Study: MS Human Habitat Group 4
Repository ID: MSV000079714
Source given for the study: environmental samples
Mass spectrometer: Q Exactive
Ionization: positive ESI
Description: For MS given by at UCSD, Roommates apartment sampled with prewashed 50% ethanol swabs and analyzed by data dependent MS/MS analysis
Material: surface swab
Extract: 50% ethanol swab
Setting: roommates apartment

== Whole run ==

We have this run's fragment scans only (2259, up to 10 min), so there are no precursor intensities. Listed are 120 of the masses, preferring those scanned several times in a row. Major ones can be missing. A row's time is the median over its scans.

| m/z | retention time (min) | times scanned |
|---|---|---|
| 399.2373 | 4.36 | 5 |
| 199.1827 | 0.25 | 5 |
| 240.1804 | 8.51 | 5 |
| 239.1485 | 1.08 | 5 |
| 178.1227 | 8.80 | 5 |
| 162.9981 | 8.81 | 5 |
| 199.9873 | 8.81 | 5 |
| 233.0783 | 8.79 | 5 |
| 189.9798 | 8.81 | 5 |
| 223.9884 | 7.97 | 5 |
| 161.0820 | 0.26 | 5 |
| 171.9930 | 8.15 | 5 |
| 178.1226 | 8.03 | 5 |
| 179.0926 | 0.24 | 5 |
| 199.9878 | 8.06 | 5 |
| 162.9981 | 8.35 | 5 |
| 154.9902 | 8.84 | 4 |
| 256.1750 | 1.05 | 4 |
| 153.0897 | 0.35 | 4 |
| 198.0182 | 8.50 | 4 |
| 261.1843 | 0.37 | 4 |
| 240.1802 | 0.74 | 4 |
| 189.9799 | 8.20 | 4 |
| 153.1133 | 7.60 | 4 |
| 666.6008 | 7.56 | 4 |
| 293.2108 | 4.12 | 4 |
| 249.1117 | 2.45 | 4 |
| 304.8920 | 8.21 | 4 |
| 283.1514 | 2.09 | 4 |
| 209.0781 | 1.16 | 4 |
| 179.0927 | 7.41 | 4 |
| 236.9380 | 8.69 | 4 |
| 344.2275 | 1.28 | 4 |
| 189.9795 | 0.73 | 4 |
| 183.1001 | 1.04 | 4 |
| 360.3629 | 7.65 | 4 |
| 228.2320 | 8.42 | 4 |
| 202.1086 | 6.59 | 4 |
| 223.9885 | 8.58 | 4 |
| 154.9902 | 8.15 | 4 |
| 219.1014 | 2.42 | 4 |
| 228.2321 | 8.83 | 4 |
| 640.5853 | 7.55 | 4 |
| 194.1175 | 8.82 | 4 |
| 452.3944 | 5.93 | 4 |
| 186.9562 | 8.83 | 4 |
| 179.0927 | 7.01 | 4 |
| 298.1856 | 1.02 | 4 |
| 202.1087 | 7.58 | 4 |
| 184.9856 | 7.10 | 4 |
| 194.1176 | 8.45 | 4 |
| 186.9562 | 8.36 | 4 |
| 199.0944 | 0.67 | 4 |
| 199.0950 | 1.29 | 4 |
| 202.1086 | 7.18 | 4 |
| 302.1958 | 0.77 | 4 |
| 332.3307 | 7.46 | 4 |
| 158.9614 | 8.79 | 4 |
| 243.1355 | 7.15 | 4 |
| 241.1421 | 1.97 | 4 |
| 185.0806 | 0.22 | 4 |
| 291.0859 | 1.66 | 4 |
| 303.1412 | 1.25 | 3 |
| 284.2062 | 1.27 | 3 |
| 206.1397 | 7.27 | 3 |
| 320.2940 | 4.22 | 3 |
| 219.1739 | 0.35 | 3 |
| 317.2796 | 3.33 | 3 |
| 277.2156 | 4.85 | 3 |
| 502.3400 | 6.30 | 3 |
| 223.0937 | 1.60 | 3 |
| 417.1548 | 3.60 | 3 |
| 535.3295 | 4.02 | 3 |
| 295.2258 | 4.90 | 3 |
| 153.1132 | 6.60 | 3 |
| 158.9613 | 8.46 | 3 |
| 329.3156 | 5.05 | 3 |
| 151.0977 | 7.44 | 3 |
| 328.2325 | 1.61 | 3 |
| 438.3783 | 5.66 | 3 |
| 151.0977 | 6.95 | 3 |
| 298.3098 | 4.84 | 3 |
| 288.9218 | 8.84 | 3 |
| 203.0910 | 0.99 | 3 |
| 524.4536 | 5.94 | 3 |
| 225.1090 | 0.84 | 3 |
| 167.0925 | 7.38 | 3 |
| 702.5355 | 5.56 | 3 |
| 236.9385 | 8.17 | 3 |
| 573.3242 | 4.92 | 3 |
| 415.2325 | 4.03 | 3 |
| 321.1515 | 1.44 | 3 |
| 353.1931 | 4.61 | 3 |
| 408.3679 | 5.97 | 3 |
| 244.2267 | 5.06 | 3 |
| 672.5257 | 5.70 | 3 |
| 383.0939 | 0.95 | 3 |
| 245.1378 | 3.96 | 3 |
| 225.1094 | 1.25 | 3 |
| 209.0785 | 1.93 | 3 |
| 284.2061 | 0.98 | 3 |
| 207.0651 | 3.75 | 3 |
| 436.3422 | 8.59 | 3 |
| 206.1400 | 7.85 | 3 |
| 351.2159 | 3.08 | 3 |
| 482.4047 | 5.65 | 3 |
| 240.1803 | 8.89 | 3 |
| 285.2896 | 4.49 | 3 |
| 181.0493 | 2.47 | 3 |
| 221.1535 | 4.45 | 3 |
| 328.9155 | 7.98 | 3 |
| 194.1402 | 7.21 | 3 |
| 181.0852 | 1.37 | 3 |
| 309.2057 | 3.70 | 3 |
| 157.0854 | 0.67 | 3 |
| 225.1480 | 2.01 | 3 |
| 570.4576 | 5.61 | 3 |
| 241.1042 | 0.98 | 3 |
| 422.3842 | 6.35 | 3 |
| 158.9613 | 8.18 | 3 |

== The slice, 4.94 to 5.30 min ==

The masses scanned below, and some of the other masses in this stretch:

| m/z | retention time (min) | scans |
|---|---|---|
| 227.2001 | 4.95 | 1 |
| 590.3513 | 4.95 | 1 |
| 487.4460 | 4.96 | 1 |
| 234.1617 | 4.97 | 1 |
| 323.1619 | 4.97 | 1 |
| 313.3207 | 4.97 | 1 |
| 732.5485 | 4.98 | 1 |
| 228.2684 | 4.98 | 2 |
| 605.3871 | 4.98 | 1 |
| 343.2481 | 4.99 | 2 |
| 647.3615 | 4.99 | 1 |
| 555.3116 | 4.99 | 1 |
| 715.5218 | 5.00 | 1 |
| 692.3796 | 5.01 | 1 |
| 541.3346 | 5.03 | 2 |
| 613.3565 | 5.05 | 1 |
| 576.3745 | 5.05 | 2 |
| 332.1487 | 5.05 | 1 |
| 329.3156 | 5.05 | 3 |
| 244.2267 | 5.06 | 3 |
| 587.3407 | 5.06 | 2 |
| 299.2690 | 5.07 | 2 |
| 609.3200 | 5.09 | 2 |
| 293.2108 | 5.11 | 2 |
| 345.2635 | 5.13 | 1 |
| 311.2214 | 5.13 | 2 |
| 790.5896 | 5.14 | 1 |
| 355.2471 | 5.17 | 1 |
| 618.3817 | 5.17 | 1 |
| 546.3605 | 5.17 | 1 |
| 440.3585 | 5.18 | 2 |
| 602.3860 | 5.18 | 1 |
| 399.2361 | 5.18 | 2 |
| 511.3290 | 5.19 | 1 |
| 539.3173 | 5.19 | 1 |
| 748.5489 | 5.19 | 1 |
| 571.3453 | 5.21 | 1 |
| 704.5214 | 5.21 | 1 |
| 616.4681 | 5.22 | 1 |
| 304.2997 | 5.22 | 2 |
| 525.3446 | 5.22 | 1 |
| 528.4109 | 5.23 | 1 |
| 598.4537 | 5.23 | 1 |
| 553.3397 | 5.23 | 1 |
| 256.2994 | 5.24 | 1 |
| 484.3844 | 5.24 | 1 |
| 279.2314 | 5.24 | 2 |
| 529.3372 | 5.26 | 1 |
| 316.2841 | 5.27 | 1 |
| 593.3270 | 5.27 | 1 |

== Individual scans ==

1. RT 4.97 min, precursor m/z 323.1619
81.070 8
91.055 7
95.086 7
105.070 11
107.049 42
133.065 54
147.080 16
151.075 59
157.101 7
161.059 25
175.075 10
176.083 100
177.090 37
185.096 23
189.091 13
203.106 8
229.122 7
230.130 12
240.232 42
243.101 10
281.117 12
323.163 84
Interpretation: Neutral losses: C3H6 to 281.117. Low-mass fragments fit 107.049 C7H7O+, 105.070 C8H9+, 95.086 C7H11+, 91.055 C7H7+, 81.070 C6H9+. No formula scored well. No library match.

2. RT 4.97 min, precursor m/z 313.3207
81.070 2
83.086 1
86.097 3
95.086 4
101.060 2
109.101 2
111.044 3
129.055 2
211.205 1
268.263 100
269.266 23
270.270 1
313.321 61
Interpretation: Neutral losses: C2H7N to 268.263. [M+H]+ of C19H40N2O; probably N-[3-(dimethylamino)propyl]tetradecanamide, CCCCCCCCCCCCCC(=O)NCCCN(C)C or a near isomer. Class: Fatty Acyls.

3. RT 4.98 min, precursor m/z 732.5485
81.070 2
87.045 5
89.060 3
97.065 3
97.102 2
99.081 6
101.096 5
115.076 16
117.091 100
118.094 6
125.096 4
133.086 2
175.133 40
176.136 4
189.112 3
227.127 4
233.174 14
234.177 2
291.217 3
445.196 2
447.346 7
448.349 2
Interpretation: Assigned ions: 233.174 C12H25O4+, 175.133 C9H19O3+, 117.091 C6H13O2+, 115.076 C6H11O2+, 101.096 C6H13O+, 99.081 C6H11O+. Tentatively PPG (12), CC(O)COC(C)COC(C)COC(C)COC(C)COC(C)COC(C)COC(C)COC(C)COC(C)COC(C)COC(C)CO (C36H74O13, [M+NH4]+). Class: Organooxygen compounds.
Ranked candidates for C36H74O13 [M+NH4]+: PPG (12), CC(O)COC(C)COC(C)COC(C)COC(C)COC(C)COC(C)COC(C)COC(C)COC(C)COC(C)COC(C)CO 0.70 | OCCCOCCCOCCCOCCCOCCCOCCCOCCCOCCCOCCCOCCCOCCCOCCCO 0.05 | none of these 0.25

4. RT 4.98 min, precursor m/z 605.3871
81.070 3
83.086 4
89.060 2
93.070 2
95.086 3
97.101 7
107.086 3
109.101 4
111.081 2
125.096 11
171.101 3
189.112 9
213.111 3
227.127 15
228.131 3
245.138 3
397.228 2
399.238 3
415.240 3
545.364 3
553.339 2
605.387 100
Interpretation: Best ion formula, uncertain: C29H58NaO11+. This ion alone may not settle the call.

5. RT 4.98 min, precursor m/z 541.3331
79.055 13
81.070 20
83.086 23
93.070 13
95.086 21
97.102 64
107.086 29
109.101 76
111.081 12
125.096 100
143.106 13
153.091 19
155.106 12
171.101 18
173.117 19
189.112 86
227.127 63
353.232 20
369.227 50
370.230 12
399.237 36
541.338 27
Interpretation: Low-mass fragments fit 125.096 C8H13O+, 109.101 C8H13+, 107.086 C8H11+, 97.102 C7H13+, 83.086 C6H11+. Formula candidates: C27H50NaO9+, score 0.30. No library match.

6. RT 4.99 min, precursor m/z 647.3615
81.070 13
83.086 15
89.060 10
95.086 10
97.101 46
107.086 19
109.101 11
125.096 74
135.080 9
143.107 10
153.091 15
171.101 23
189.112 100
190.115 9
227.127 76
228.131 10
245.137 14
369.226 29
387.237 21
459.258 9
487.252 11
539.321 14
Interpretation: Low-mass fragments fit 125.096 C8H13O+, 107.086 C8H11+, 97.101 C7H13+, 83.086 C6H11+, 81.070 C6H9+. No formula scored well. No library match.

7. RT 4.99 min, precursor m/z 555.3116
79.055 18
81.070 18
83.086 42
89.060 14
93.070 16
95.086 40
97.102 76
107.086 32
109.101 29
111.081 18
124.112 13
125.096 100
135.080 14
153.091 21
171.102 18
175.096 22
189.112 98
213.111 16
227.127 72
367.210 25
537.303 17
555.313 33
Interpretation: Neutral losses: H2O to 537.303. Low-mass fragments fit 125.096 C8H13O+, 107.086 C8H11+, 97.102 C7H13+, 95.086 C7H11+, 83.086 C6H11+. No formula scored well. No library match.

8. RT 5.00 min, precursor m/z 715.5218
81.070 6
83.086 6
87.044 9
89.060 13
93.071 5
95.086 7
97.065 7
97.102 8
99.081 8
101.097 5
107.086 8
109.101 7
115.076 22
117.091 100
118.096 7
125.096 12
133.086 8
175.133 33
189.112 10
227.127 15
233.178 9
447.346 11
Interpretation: Elutes with scan 3, and together they fit one molecule, C36H74O13, as [M+NH4]+ there and [M+H]+ here. Tentatively PPG (12), CC(O)COC(C)COC(C)COC(C)COC(C)COC(C)COC(C)COC(C)COC(C)COC(C)COC(C)COC(C)CO (C36H74O13, [M+H]+). This scan alone may not settle the call.
Ranked candidates for C36H74O13 [M+H]+: PPG (12), CC(O)COC(C)COC(C)COC(C)COC(C)COC(C)COC(C)COC(C)COC(C)COC(C)COC(C)COC(C)CO 0.56 | none of these 0.44

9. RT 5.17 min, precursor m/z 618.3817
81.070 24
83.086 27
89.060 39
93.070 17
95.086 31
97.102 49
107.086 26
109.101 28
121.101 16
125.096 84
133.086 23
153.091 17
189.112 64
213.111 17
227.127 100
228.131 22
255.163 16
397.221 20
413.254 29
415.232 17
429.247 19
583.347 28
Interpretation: Neutral losses: H2O + NH3 to 583.347. Peaks explained: 227.127 C12H19O4+, 189.112 C9H17O4+, 125.096 C8H13O+, 97.102 C7H13+. Best ion formula, uncertain: C31H56NO11+.

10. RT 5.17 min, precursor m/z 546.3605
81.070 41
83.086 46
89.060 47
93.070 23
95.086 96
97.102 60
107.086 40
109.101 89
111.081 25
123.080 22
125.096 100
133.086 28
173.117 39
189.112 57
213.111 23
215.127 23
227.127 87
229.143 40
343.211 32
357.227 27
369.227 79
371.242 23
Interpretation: Low-mass fragments fit 125.096 C8H13O+, 109.101 C8H13+, 97.102 C7H13+, 95.086 C7H11+, 89.060 C4H9O2+. No formula scored well. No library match.

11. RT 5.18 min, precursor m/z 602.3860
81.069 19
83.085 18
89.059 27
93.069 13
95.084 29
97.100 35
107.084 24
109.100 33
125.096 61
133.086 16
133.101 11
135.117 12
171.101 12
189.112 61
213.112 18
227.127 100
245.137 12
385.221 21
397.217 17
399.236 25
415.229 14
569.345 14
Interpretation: Fragment formulas: 399.236 C25H35O2S+, 385.221 C24H33O2S+, 227.127 C12H19O4+, 213.112 C11H17O4+, 189.112 C9H17O4+, 125.096 C8H13O+. Best ion formula, uncertain: C35H56NO5S+.

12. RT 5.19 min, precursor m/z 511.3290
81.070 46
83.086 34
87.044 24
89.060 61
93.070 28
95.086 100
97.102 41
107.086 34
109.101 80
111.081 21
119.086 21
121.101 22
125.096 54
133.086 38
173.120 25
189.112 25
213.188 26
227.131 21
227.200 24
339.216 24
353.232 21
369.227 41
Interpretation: Low-mass fragments fit 125.096 C8H13O+, 109.101 C8H13+, 95.086 C7H11+, 89.060 C4H9O2+, 81.070 C6H9+. No formula scored well. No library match.

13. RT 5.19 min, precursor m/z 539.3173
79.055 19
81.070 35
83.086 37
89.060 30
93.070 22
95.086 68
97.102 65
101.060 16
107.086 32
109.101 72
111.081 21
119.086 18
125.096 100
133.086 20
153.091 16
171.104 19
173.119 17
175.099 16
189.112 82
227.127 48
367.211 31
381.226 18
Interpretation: Low-mass fragments fit 125.096 C8H13O+, 109.101 C8H13+, 97.102 C7H13+, 95.086 C7H11+, 83.086 C6H11+. No formula scored well. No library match.

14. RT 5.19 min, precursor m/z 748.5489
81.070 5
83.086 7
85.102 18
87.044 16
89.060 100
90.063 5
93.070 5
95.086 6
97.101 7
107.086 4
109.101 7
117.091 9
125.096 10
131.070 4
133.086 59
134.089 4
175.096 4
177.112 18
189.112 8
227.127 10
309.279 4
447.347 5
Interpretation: Formula candidates: C40H79NO9P+, score 0.65. The first would be C40H78NO9P as [M+H]+. If C40H79NO9P+: fragments: 87.044 C4H7O2+, 85.102 C6H13+. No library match.

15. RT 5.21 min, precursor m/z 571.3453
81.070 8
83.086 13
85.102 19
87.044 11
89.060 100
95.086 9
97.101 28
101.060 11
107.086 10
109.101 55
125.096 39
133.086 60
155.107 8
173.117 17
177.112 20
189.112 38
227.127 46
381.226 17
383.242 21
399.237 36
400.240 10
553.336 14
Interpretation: Neutral losses: H2O to 553.336. Best ion formula, uncertain: C30H51O10+.

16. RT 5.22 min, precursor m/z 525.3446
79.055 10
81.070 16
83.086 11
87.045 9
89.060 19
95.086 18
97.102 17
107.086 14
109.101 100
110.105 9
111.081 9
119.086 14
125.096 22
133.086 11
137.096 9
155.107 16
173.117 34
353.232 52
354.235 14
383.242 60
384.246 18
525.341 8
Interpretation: Low-mass fragments fit 125.096 C8H13O+, 109.101 C8H13+, 97.102 C7H13+, 95.086 C7H11+, 89.060 C4H9O2+. No formula scored well. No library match.

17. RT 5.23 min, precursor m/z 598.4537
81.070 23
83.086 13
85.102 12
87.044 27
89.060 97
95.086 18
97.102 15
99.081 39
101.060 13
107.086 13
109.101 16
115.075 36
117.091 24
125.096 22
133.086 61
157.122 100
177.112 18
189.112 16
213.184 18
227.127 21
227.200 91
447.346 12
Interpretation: Low-mass fragments fit 133.086 C6H13O3+, 115.075 C6H11O2+, 99.081 C6H11O+, 89.060 C4H9O2+, 87.044 C4H7O2+. No formula scored well. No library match.

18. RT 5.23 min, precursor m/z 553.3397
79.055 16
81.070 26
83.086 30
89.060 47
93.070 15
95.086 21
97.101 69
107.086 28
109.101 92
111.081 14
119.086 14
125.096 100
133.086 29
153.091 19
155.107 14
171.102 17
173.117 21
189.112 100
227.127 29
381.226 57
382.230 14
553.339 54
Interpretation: Assigned product ions: 189.112 C9H17O4+, 125.096 C8H13O+. Best ion formula, uncertain: C30H49O9+.

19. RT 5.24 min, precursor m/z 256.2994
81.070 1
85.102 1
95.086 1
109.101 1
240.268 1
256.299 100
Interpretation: Composition C17H38N+; not identified further.

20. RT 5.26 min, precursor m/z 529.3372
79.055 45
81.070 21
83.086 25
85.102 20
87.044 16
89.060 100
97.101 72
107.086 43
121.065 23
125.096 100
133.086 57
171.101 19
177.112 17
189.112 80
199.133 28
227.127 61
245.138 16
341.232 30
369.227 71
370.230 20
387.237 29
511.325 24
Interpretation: Formula candidates: C28H49O9+, score 0.85. The first would be C28H48O9 as [M+H]+. If C28H49O9+: assigned product ions: 369.227 C20H33O6+, 227.127 C12H19O4+, 189.112 C9H17O4+, 125.096 C8H13O+, 97.101 C7H13+, 89.060 C4H9O2+. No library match.

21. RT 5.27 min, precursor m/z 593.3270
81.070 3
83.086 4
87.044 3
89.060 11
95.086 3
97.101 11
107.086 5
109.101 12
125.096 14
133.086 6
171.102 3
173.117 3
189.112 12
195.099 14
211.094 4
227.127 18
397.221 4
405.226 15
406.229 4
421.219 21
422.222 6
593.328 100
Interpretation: Peaks explained: 421.219 C21H34NaO7+, 227.127 C12H19O4+, 195.099 C9H16NaO3+, 125.096 C8H13O+. Best ion formula, uncertain: C30H50NaO10+.

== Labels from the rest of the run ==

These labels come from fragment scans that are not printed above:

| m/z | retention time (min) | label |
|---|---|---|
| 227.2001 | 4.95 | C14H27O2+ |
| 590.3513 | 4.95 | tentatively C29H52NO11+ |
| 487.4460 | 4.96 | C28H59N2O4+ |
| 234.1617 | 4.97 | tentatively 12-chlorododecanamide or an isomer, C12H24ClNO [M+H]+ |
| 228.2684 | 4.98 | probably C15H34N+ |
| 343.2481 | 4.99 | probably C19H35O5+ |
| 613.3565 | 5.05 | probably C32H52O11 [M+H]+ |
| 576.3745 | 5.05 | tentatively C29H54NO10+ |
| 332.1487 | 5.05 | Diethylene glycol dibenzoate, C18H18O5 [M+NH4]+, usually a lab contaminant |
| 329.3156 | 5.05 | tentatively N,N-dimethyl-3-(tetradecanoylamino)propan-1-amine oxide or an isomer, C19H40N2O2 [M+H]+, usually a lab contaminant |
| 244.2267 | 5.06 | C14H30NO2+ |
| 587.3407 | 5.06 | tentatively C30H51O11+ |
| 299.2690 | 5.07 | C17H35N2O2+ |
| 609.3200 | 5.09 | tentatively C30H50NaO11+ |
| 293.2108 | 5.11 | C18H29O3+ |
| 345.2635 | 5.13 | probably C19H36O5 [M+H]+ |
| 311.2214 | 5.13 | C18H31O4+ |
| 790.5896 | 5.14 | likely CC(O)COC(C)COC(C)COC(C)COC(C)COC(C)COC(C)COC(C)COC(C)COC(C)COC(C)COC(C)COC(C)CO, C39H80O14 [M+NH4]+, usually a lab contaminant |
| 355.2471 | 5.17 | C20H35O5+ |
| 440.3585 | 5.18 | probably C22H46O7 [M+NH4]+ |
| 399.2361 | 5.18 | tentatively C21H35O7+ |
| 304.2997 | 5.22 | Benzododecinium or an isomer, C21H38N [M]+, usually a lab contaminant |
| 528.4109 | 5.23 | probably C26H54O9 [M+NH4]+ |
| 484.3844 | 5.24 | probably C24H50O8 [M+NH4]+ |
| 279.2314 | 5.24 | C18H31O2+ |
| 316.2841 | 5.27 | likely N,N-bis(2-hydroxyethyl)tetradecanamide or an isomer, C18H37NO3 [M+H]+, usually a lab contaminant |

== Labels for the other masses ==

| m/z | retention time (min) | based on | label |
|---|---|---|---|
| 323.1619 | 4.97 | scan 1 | unassigned |
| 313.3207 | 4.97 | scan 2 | likely N-[3-(dimethylamino)propyl]tetradecanamide or an isomer, C19H40N2O [M+H]+, usually a lab contaminant |
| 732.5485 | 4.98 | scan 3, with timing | probably [M+NH4]+ of the molecule that gives 715.5218 (tentatively PPG (12)), usually a lab contaminant |
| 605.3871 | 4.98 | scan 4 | tentatively C29H58NaO11+ |
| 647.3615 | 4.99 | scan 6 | unassigned |
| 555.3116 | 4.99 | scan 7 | unassigned |
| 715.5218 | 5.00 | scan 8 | tentatively PPG (12), C36H74O13 [M+H]+, usually a lab contaminant |
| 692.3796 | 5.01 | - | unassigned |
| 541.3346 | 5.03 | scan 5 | unassigned |
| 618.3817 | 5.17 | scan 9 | tentatively C31H56NO11+ |
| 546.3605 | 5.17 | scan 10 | unassigned |
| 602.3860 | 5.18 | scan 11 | tentatively C35H56NO5S+ |
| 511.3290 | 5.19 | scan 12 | unassigned |
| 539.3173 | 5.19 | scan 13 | unassigned |
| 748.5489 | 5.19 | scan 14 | unassigned |
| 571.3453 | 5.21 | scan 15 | tentatively C30H51O10+ |
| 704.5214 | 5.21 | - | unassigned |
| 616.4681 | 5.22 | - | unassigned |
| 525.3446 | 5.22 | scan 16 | unassigned |
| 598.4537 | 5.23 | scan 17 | unassigned |
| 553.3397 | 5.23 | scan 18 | tentatively C30H49O9+ |
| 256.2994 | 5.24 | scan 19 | probably C17H38N+ |
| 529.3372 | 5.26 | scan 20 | unassigned |
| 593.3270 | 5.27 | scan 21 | tentatively C30H50NaO10+ |

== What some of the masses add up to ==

- At 5.00 min, 2 masses probably come from one molecule, tentatively PPG (12) (C36H74O13), usually a lab contaminant: 715.5218 [M+H]+ and 732.5485 [M+NH4]+.